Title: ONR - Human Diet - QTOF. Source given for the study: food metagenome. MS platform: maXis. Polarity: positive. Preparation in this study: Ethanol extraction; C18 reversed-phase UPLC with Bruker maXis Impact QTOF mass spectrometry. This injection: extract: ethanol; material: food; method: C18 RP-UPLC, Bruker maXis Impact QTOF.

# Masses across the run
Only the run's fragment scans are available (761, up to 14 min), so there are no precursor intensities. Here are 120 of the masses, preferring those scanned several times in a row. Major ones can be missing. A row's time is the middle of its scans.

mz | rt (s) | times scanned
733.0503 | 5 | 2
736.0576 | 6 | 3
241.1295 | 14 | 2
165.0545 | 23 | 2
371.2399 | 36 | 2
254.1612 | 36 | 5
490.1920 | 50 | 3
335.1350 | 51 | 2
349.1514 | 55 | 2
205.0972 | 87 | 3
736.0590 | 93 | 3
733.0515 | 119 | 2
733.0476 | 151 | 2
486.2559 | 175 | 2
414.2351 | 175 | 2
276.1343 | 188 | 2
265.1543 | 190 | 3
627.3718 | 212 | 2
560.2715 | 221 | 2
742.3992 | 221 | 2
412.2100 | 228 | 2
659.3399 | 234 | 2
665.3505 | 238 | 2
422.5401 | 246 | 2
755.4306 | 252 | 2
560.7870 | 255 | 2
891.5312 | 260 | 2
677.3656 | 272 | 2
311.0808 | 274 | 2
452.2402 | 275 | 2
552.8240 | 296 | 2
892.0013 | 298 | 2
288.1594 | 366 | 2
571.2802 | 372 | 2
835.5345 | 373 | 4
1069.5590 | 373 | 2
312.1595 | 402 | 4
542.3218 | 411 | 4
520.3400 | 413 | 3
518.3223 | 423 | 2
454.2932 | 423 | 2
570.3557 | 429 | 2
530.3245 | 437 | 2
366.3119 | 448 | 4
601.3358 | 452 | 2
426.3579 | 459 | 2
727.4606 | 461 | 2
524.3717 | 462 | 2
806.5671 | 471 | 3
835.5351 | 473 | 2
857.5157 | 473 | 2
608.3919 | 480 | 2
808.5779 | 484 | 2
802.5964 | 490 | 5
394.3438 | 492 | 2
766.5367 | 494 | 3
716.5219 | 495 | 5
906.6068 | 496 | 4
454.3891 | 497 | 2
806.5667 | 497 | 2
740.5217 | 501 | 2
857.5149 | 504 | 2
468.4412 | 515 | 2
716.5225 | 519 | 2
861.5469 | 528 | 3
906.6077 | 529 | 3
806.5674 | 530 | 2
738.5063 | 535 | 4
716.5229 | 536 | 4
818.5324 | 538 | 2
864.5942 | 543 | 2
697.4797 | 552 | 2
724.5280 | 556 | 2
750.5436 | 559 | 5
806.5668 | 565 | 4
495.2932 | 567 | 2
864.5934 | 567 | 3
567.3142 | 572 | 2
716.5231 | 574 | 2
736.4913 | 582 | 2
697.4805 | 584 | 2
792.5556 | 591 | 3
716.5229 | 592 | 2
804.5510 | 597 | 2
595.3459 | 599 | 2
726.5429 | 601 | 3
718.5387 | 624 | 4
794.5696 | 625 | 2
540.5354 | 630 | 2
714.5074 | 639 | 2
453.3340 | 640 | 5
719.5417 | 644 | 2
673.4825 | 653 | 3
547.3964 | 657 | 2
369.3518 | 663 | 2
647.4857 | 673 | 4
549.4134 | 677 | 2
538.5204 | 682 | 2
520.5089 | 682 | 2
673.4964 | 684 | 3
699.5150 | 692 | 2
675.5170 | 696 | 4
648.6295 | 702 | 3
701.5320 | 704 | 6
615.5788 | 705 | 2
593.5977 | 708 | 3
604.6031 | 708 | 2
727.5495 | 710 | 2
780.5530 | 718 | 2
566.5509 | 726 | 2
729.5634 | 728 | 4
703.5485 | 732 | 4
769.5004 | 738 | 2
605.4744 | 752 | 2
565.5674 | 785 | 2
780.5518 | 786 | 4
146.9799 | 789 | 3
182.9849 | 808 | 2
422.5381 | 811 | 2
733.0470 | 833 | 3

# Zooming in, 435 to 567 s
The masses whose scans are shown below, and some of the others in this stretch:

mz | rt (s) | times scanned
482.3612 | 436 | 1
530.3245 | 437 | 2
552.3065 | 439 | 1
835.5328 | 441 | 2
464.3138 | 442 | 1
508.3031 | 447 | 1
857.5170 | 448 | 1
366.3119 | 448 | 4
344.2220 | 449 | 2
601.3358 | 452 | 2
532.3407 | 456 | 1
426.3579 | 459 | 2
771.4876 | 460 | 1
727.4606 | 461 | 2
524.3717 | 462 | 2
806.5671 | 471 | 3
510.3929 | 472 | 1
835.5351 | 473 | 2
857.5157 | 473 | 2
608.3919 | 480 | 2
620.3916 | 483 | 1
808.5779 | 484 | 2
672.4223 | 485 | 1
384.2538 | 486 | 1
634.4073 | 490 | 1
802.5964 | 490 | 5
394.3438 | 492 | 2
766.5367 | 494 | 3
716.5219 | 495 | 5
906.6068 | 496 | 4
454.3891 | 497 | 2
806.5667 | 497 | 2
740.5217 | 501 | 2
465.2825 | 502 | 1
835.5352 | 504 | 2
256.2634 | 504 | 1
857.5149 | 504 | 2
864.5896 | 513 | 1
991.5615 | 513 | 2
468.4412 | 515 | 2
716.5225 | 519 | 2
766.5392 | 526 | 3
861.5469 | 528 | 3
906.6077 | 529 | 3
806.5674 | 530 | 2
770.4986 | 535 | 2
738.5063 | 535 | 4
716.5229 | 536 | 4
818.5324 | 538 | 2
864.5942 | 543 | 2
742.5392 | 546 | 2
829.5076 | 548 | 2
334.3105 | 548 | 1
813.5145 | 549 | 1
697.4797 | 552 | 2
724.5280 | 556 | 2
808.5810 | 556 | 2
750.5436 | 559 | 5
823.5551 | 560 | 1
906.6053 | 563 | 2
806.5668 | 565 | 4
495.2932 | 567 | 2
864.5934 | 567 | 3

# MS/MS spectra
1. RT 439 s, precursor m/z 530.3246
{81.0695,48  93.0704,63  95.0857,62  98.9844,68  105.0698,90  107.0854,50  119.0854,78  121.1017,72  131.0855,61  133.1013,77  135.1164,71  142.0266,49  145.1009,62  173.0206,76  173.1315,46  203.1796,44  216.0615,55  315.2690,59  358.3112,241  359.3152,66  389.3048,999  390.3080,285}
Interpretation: [M+H]+ of LPE 22:4, C27H48NO7P (rule-based lipid annotation).
Assigned peaks:
- m/z 81.0695 C6H9+
- m/z 93.0704 C7H9+
- m/z 95.0857 C7H11+
- m/z 98.9844 H4O4P+
- m/z 105.0698 C8H9+
- m/z 107.0854 C8H11+
- m/z 119.0854 C9H11+
- m/z 121.1017 C9H13+
- m/z 131.0855 C10H11+
- m/z 133.1013 C10H13+
- m/z 135.1164 C10H15+
- m/z 142.0266 C2H9NO4P+
- m/z 145.1009 C11H13+
- m/z 173.0206 C3H10O6P+
- m/z 173.1315 C13H17+
- m/z 203.1796 C15H23+
- m/z 315.2690 C22H35O+
- m/z 358.3112 C24H40NO+
- m/z 389.3048 C25H41O3+

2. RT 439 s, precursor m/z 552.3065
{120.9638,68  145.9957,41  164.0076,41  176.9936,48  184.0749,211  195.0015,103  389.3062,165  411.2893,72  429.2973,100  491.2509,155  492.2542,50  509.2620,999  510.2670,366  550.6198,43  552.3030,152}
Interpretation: Comes out with scan 1, and together they fit one molecule, C27H48NO7P, as [M+H]+ there and [M+Na]+ here. That would make the ion C27H48NNaO7P+.
Assigned peaks:
- m/z 164.0076 C2H8NNaO4P+
- m/z 184.0749 C12H10NO+
- m/z 389.3062 C25H41O3+
- m/z 509.2620 C25H43NaO7P+ (loss of C2H5N)
- m/z 552.3030 C27H48NNaO7P+ (precursor)

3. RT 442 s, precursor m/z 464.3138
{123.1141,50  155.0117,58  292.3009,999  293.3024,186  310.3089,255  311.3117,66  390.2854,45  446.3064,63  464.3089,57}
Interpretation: Likely formula C23H46NO6P ([M+H]+, ion C23H47NO6P+). (p = 0.98).
Candidates for C23H46NO6P [M+H]+, with the chance of each:
- CCCCCC=CCC=CCCCCCCCCNCCOP(=O)(O)OCC(O)CO (in silico), p=0.14
- other, p=0.86
Assigned peaks:
- m/z 292.3009 C20H38N+
- m/z 464.3089 C23H47NO6P+ (precursor)

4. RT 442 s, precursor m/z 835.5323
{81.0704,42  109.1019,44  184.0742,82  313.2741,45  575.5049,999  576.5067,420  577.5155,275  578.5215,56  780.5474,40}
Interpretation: Probably PI 34:2, C43H79O13P, as [M+H]+. This ion alone may not settle the call. (p = 0.71).
Assigned peaks:
- m/z 81.0704 C6H9+
- m/z 109.1019 C8H13+
- m/z 313.2741 C19H37O3+
- m/z 575.5049 C37H67O4+

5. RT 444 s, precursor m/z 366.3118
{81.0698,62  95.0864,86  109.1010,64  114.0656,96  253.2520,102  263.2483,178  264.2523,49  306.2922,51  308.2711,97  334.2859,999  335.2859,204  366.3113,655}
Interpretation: Best ion formula, uncertain: C21H40N3O2+. (p = 0.77).
Assigned peaks:
- m/z 81.0698 C6H9+
- m/z 95.0864 C7H11+
- m/z 109.1010 C8H13+
- m/z 114.0656 C4H8N3O+
- m/z 253.2520 C17H33O+
- m/z 263.2483 C17H31N2+
- m/z 334.2859 C20H36N3O+ (loss of CH4O)
- m/z 366.3113 C21H40N3O2+ (precursor)

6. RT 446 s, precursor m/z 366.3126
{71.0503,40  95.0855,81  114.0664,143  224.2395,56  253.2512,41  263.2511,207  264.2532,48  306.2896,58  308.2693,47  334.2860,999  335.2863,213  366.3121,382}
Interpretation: Likely formula C21H39N3O2 ([M+H]+, ion C21H40N3O2+). (p = 0.70).
Assigned peaks:
- m/z 95.0855 C7H11+
- m/z 114.0664 C4H8N3O+
- m/z 306.2896 C19H36N3+ (loss of C2H4O2)
- m/z 308.2693 C18H34N3O+ (loss of C3H6O)
- m/z 334.2860 C20H36N3O+ (loss of CH4O)
- m/z 366.3121 C21H40N3O2+ (precursor)

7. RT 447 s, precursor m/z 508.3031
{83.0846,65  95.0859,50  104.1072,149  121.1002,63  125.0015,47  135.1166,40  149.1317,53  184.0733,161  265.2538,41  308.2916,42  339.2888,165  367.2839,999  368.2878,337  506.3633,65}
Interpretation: Ion formula C24H47NO8P+; adduct and structure open. (p = 1.00).
Assigned peaks:
- m/z 83.0846 C6H11+
- m/z 95.0859 C7H11+
- m/z 104.1072 C5H14NO+
- m/z 121.1002 C9H13+
- m/z 135.1166 C10H15+
- m/z 149.1317 C11H17+
- m/z 184.0733 C5H15NO4P+
- m/z 339.2888 C21H39O3+
- m/z 367.2839 C22H39O4+

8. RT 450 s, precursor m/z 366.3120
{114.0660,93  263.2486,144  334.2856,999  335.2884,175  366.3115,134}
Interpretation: Likely formula C21H39N3O2 ([M+H]+, ion C21H40N3O2+). (p = 0.70).
Assigned peaks:
- m/z 114.0660 C4H8N3O+
- m/z 263.2486 C17H31N2+
- m/z 334.2856 C20H36N3O+ (loss of CH4O)
- m/z 366.3115 C21H40N3O2+ (precursor)

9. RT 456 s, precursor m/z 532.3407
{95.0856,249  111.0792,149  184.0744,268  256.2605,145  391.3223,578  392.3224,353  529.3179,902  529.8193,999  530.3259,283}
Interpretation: Best ion formula, uncertain: C27H51NO7P+.

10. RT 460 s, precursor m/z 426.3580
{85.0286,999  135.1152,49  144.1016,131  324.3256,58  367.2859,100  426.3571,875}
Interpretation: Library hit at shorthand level: CAR 18:1 | C25H47NO4 | [M+H]+.
Assigned peaks:
- m/z 85.0286 C4H5O2+
- m/z 144.1016 C7H14NO2+
- m/z 426.3571 C25H48NO4+ (precursor)

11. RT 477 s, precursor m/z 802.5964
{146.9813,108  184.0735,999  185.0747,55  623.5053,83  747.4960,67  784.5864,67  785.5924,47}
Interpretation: Likely formula C44H84NO9P ([M+H]+, ion C44H85NO9P+). (p = 0.89). Likely class: Glycerophospholipids.
Assigned peaks:
- m/z 184.0735 C5H15NO4P+
- m/z 623.5053 C41H67O4+
- m/z 784.5864 C44H83NO8P+ (loss of H2O)

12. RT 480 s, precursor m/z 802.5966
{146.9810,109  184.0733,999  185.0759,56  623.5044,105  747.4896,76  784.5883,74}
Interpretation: Likely formula C44H84NO9P ([M+H]+, ion C44H85NO9P+). (p = 0.89).
Assigned peaks:
- m/z 184.0733 C5H15NO4P+
- m/z 623.5044 C41H67O4+

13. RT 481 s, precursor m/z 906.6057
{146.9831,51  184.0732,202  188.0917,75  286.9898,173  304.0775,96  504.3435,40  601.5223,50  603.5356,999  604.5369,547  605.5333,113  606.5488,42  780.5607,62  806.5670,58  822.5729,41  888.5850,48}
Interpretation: [M+H]+ of C47H88NO13P; a weak lead is CCCCCC=CCC=CCCCCCCCC(=O)OC(COC(=O)CCCCCCCCCCCCCCCCC)COP(=O)(O)OCCNCC1(O)OCC(O)C(O)C1O or something close to it. (p = 0.52).
Candidates for C47H88NO13P [M+H]+, with the chance of each:
- CCCCCC=CCC=CCCCCCCCC(=O)OC(COC(=O)CCCCCCCCCCCCCCCCC)COP(=O)(O)OCCNCC1(O)OCC(O)C(O)C1O, p=0.29
- other, p=0.71
Assigned peaks:
- m/z 184.0732 C5H15NO4P+
- m/z 188.0917 C8H14NO4+
- m/z 504.3435 C26H51NO6P+
- m/z 603.5356 C39H71O4+
- m/z 605.5333 C35H73O7+
- m/z 780.5607 C44H78NO10+

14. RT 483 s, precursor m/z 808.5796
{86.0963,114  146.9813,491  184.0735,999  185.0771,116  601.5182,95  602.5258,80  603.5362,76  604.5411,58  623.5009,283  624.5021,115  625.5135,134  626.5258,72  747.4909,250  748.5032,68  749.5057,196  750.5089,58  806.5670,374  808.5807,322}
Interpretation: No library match. Formula: undetermined. Neutral losses: C3H9N to 749.5057. By mass alone: 86.0963 C5H12N+.

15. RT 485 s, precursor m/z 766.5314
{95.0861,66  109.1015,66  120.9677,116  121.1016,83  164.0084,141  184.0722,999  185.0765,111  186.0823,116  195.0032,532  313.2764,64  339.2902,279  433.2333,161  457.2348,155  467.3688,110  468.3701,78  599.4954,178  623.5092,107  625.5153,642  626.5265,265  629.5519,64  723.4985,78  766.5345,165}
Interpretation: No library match. Formula: undetermined. By mass alone: 121.1016 C9H13+, 109.1015 C8H13+, 95.0861 C7H11+.

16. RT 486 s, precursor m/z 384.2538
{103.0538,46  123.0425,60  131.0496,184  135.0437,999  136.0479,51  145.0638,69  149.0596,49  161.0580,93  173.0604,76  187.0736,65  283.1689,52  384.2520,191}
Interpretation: [M+H]+ of guineensine (C24H33NO3); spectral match. C(=Cc1ccc2c(c1)OCO2)CCCCCCC=CC=CC(=O)NCC(C)C Chain isomers are possible.
Assigned peaks:
- m/z 103.0538 C8H7+
- m/z 131.0496 C9H7O+
- m/z 135.0437 C8H7O2+
- m/z 145.0638 C10H9O+
- m/z 149.0596 C9H9O2+
- m/z 173.0604 C11H9O2+
- m/z 283.1689 C19H23O2+
- m/z 384.2520 C24H34NO3+ (precursor)

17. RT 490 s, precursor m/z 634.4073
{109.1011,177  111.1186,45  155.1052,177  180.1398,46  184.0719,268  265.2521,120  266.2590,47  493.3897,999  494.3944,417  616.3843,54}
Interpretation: Ion formula C32H61NO9P+; adduct and structure open. (p = 0.98).
Assigned peaks:
- m/z 109.1011 C8H13+
- m/z 265.2521 C18H33O+
- m/z 493.3897 C30H53O5+

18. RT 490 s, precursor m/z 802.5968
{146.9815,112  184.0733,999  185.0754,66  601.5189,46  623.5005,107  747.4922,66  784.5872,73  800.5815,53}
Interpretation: Likely formula C44H84NO9P ([M+H]+, ion C44H85NO9P+). (p = 0.89).
Assigned peaks:
- m/z 184.0733 C5H15NO4P+
- m/z 601.5189 C39H69O4+
- m/z 623.5005 C34H72O7P+
- m/z 784.5872 C44H83NO8P+ (loss of H2O)

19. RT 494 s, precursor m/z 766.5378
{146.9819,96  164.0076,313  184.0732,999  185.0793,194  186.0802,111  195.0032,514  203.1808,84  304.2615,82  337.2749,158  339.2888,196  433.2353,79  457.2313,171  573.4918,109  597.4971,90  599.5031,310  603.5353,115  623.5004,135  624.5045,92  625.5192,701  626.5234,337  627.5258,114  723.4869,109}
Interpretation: Ion formula C43H77NO8P+; adduct and structure open. (p = 0.90).
Assigned peaks:
- m/z 184.0732 C5H15NO4P+
- m/z 337.2749 C21H37O3+
- m/z 339.2888 C21H39O3+
- m/z 433.2353 C21H38O7P+
- m/z 573.4918 C40H63NO+•
- m/z 599.5031 C39H67O4+
- m/z 603.5353 C39H71O4+
- m/z 623.5004 C34H72O7P+
- m/z 625.5192 C41H69O4+

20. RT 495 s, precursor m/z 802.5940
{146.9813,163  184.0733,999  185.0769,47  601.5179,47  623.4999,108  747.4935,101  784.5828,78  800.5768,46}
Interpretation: Likely formula C44H84NO9P ([M+H]+, ion C44H85NO9P+). (p = 0.89).
Assigned peaks:
- m/z 184.0733 C5H15NO4P+
- m/z 601.5179 C39H69O4+
- m/z 623.4999 C34H72O7P+
- m/z 784.5828 C44H83NO8P+ (loss of H2O)

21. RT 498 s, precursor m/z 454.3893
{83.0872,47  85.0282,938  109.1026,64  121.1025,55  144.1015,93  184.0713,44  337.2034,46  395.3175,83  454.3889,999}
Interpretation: acylcarnitine; CAR 20:1; C27H51NO4; [M+H]+.
Assigned peaks:
- m/z 85.0282 C4H5O2+
- m/z 144.1015 C7H14NO2+
- m/z 454.3889 C27H52NO4+ (precursor)

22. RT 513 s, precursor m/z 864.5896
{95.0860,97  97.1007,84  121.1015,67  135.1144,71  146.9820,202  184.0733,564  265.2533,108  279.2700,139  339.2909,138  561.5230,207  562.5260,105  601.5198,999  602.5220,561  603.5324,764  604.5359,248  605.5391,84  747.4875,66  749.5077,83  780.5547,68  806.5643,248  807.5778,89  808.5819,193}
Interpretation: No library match. Formula: undetermined. By mass alone: 121.1015 C9H13+, 97.1007 C7H13+, 95.0860 C7H11+.

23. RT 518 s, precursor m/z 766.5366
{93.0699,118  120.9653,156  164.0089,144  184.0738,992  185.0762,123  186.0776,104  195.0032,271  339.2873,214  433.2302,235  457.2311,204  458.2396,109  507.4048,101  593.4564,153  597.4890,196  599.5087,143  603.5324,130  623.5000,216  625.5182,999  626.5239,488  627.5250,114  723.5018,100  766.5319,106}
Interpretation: Ion formula C43H77NO8P+; adduct and structure open. (p = 0.90).
Assigned peaks:
- m/z 93.0699 C7H9+
- m/z 184.0738 C5H15NO4P+
- m/z 507.4048 C31H55O5+
- m/z 593.4564 C35H64NO4P+•
- m/z 597.4890 C39H65O4+
- m/z 603.5324 C39H71O4+
- m/z 623.5000 C34H72O7P+
- m/z 625.5182 C41H69O4+
- m/z 766.5319 C43H77NO8P+ (precursor)

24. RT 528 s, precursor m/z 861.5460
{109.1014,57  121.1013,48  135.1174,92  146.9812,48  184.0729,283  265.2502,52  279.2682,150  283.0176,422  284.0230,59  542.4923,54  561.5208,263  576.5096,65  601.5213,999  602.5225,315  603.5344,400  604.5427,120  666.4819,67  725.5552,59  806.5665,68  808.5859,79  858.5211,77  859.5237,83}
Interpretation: Likely formula C45H81O13P ([M+H]+, ion C45H82O13P+). (p = 0.79).
Assigned peaks:
- m/z 109.1014 C8H13+
- m/z 121.1013 C9H13+
- m/z 135.1174 C10H15+
- m/z 279.2682 C19H35O+
- m/z 601.5213 C39H69O4+
- m/z 603.5344 C39H71O4+
- m/z 604.5427 C39H72O4+•
- m/z 725.5552 C42H77O9+

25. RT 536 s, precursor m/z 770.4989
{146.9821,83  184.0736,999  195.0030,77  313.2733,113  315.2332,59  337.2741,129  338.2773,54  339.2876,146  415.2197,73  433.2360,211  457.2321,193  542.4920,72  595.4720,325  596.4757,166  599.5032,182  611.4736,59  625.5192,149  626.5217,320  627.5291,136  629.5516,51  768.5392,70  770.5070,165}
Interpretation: A weak lead: PS 35:4, C41H72NO10P, [M+H]+. (p = 0.56).
Assigned peaks:
- m/z 184.0736 C5H15NO4P+
- m/z 313.2733 C19H37O3+
- m/z 337.2741 C21H37O3+
- m/z 433.2360 C21H38O7P+
- m/z 542.4920 C36H64NO2+
- m/z 599.5032 C39H67O4+

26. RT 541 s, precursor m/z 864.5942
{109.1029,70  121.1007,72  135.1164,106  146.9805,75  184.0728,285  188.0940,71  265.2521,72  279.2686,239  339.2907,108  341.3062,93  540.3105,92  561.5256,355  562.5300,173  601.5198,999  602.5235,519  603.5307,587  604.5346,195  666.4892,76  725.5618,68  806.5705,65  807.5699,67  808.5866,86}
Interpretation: Likely formula C45H86NO12P ([M+H]+, ion C45H87NO12P+). A better scan would help confirm this. (p = 0.79).
Candidates for C45H86NO12P [M+H]+, with the chance of each:
- CCCCCCCCC=CCCCCCCCC(=O)OC(COC=CCCCCCCCCCCCCCC)COP(=O)(O)OCCNCC1(O)OCC(O)C(O)C1O (in silico), p=0.13
- other, p=0.87
Assigned peaks:
- m/z 121.1007 C9H13+
- m/z 135.1164 C10H15+
- m/z 184.0728 C5H15NO4P+
- m/z 265.2521 C18H33O+
- m/z 279.2686 C19H35O+
- m/z 339.2907 C24H37N+•
- m/z 341.3062 C21H41O3+
- m/z 561.5256 C37H69O3+
- m/z 601.5198 C39H69O4+

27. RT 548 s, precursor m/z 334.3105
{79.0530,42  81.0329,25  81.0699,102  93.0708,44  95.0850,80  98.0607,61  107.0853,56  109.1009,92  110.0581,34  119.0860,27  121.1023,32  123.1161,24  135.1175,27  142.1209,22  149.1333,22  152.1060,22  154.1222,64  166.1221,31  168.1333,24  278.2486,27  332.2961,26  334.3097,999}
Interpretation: Ion formula C22H40NO+; adduct and structure open. (p = 0.99).
Assigned peaks:
- m/z 81.0329 C5H5O+
- m/z 81.0699 C6H9+
- m/z 93.0708 C7H9+
- m/z 95.0850 C7H11+
- m/z 98.0607 C5H8NO+
- m/z 107.0853 C8H11+
- m/z 109.1009 C8H13+
- m/z 119.0860 C9H11+
- m/z 123.1161 C9H15+
- m/z 135.1175 C10H15+
- m/z 149.1333 C11H17+
- m/z 152.1060 C9H14NO+
- m/z 154.1222 C9H16NO+
- m/z 166.1221 C10H16NO+
- m/z 278.2486 C18H32NO+ (loss of C4H8)
- m/z 334.3097 C22H40NO+ (precursor)

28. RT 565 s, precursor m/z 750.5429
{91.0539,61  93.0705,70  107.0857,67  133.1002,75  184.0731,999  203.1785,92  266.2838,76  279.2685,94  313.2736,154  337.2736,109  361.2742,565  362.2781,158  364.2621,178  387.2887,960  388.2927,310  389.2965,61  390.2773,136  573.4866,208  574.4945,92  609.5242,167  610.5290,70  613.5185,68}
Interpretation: Ion formula C43H77NO7P+; adduct and structure open. (p = 1.00).
Assigned peaks:
- m/z 91.0539 C7H7+
- m/z 93.0705 C7H9+
- m/z 107.0857 C8H11+
- m/z 133.1002 C10H13+
- m/z 184.0731 C5H15NO4P+
- m/z 203.1785 C15H23+
- m/z 266.2838 C18H36N+
- m/z 279.2685 C19H35O+
- m/z 313.2736 C19H37O3+
- m/z 337.2736 C21H37O3+
- m/z 361.2742 C23H37O3+
- m/z 387.2887 C25H39O3+
- m/z 390.2773 C20H41NO4P+
- m/z 573.4866 C37H65O4+
- m/z 574.4945 C33H69NO4P+
- m/z 609.5242 C41H69O3+
- m/z 613.5185 C40H69O4+

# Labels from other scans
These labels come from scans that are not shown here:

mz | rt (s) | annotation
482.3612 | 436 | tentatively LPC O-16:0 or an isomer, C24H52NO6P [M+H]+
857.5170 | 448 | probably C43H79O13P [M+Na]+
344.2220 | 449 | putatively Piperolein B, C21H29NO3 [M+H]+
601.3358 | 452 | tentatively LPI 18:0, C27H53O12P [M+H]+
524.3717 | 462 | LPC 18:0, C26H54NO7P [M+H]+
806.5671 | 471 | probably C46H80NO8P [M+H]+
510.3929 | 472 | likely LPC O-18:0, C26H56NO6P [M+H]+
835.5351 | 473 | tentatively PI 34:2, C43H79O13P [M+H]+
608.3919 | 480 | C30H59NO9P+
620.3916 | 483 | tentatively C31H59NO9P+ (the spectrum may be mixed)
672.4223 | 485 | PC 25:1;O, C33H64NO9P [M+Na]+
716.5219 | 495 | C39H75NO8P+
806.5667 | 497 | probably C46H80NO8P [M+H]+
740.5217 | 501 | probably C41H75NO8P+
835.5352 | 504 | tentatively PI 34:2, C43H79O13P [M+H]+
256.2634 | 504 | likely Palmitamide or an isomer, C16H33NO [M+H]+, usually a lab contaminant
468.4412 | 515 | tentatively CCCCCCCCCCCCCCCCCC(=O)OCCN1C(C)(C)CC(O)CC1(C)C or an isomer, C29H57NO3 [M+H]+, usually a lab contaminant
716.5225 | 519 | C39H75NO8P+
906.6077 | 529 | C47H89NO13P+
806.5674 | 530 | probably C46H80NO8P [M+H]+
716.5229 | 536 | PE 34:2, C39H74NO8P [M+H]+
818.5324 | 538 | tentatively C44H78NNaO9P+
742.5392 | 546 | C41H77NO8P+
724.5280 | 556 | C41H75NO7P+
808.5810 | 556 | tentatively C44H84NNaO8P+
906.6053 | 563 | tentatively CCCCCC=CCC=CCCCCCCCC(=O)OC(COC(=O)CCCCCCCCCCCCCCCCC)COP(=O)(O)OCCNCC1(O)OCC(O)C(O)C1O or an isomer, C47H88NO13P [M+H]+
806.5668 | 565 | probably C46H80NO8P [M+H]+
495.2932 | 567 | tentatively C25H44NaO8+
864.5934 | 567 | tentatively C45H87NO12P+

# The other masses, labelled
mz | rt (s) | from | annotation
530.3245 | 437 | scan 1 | LPE 22:4, C27H48NO7P [M+H]+
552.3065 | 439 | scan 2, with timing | probably [M+Na]+ of the molecule that gives 530.3245 (LPE 22:4)
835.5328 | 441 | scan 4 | likely PI 34:2, C43H79O13P [M+H]+
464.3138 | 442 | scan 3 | probably C23H46NO6P [M+H]+
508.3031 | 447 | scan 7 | C24H47NO8P+
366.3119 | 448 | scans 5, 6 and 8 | probably C21H39N3O2 [M+H]+
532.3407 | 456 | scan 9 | tentatively C27H51NO7P+
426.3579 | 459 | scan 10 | putatively CAR 18:1, C25H47NO4 [M+H]+
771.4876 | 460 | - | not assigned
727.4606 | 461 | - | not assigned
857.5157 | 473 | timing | probably [M+Na]+ of the molecule that gives 835.5351 (tentatively PI 34:2)
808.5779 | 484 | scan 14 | not assigned
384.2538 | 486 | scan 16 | putatively guineensine or an isomer, C24H33NO3 [M+H]+
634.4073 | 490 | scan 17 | C32H61NO9P+
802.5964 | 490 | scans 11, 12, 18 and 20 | probably C44H84NO9P [M+H]+
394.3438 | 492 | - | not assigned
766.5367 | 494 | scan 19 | C43H77NO8P+
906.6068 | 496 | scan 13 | tentatively CCCCCC=CCC=CCCCCCCCC(=O)OC(COC(=O)CCCCCCCCCCCCCCCCC)COP(=O)(O)OCCNCC1(O)OCC(O)C(O)C1O or an isomer, C47H88NO13P [M+H]+
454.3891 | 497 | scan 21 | CAR 20:1, C27H51NO4 [M+H]+
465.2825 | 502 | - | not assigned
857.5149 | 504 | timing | probably [M+Na]+ of the molecule that gives 835.5352 (tentatively PI 34:2)
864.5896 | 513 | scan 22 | not assigned
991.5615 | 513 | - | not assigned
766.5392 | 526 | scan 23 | C43H77NO8P+
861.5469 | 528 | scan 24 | probably C45H81O13P [M+H]+
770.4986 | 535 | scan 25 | tentatively PS 35:4, C41H72NO10P [M+H]+
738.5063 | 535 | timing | probably [M+Na]+ of the molecule that gives 716.5229 (PE 34:2)
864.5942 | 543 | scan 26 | probably C45H86NO12P [M+H]+
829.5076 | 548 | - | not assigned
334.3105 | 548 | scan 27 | C22H40NO+
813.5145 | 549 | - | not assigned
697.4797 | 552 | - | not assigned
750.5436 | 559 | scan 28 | C43H77NO7P+
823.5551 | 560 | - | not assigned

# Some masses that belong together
- At 437 s, 2 masses probably come from one molecule, LPE 22:4 (C27H48NO7P): 530.3245 [M+H]+ and 552.3065 [M+Na]+.
- At 473 s, 2 masses probably come from one molecule, tentatively PI 34:2 (C43H79O13P): 835.5351 [M+H]+ and 857.5157 [M+Na]+.
- At 504 s, 2 masses probably come from one molecule, tentatively PI 34:2 (C43H79O13P): 835.5352 [M+H]+ and 857.5149 [M+Na]+.
- At 536 s, 2 masses probably come from one molecule, PE 34:2 (C39H74NO8P): 716.5229 [M+H]+ and 738.5063 [M+Na]+.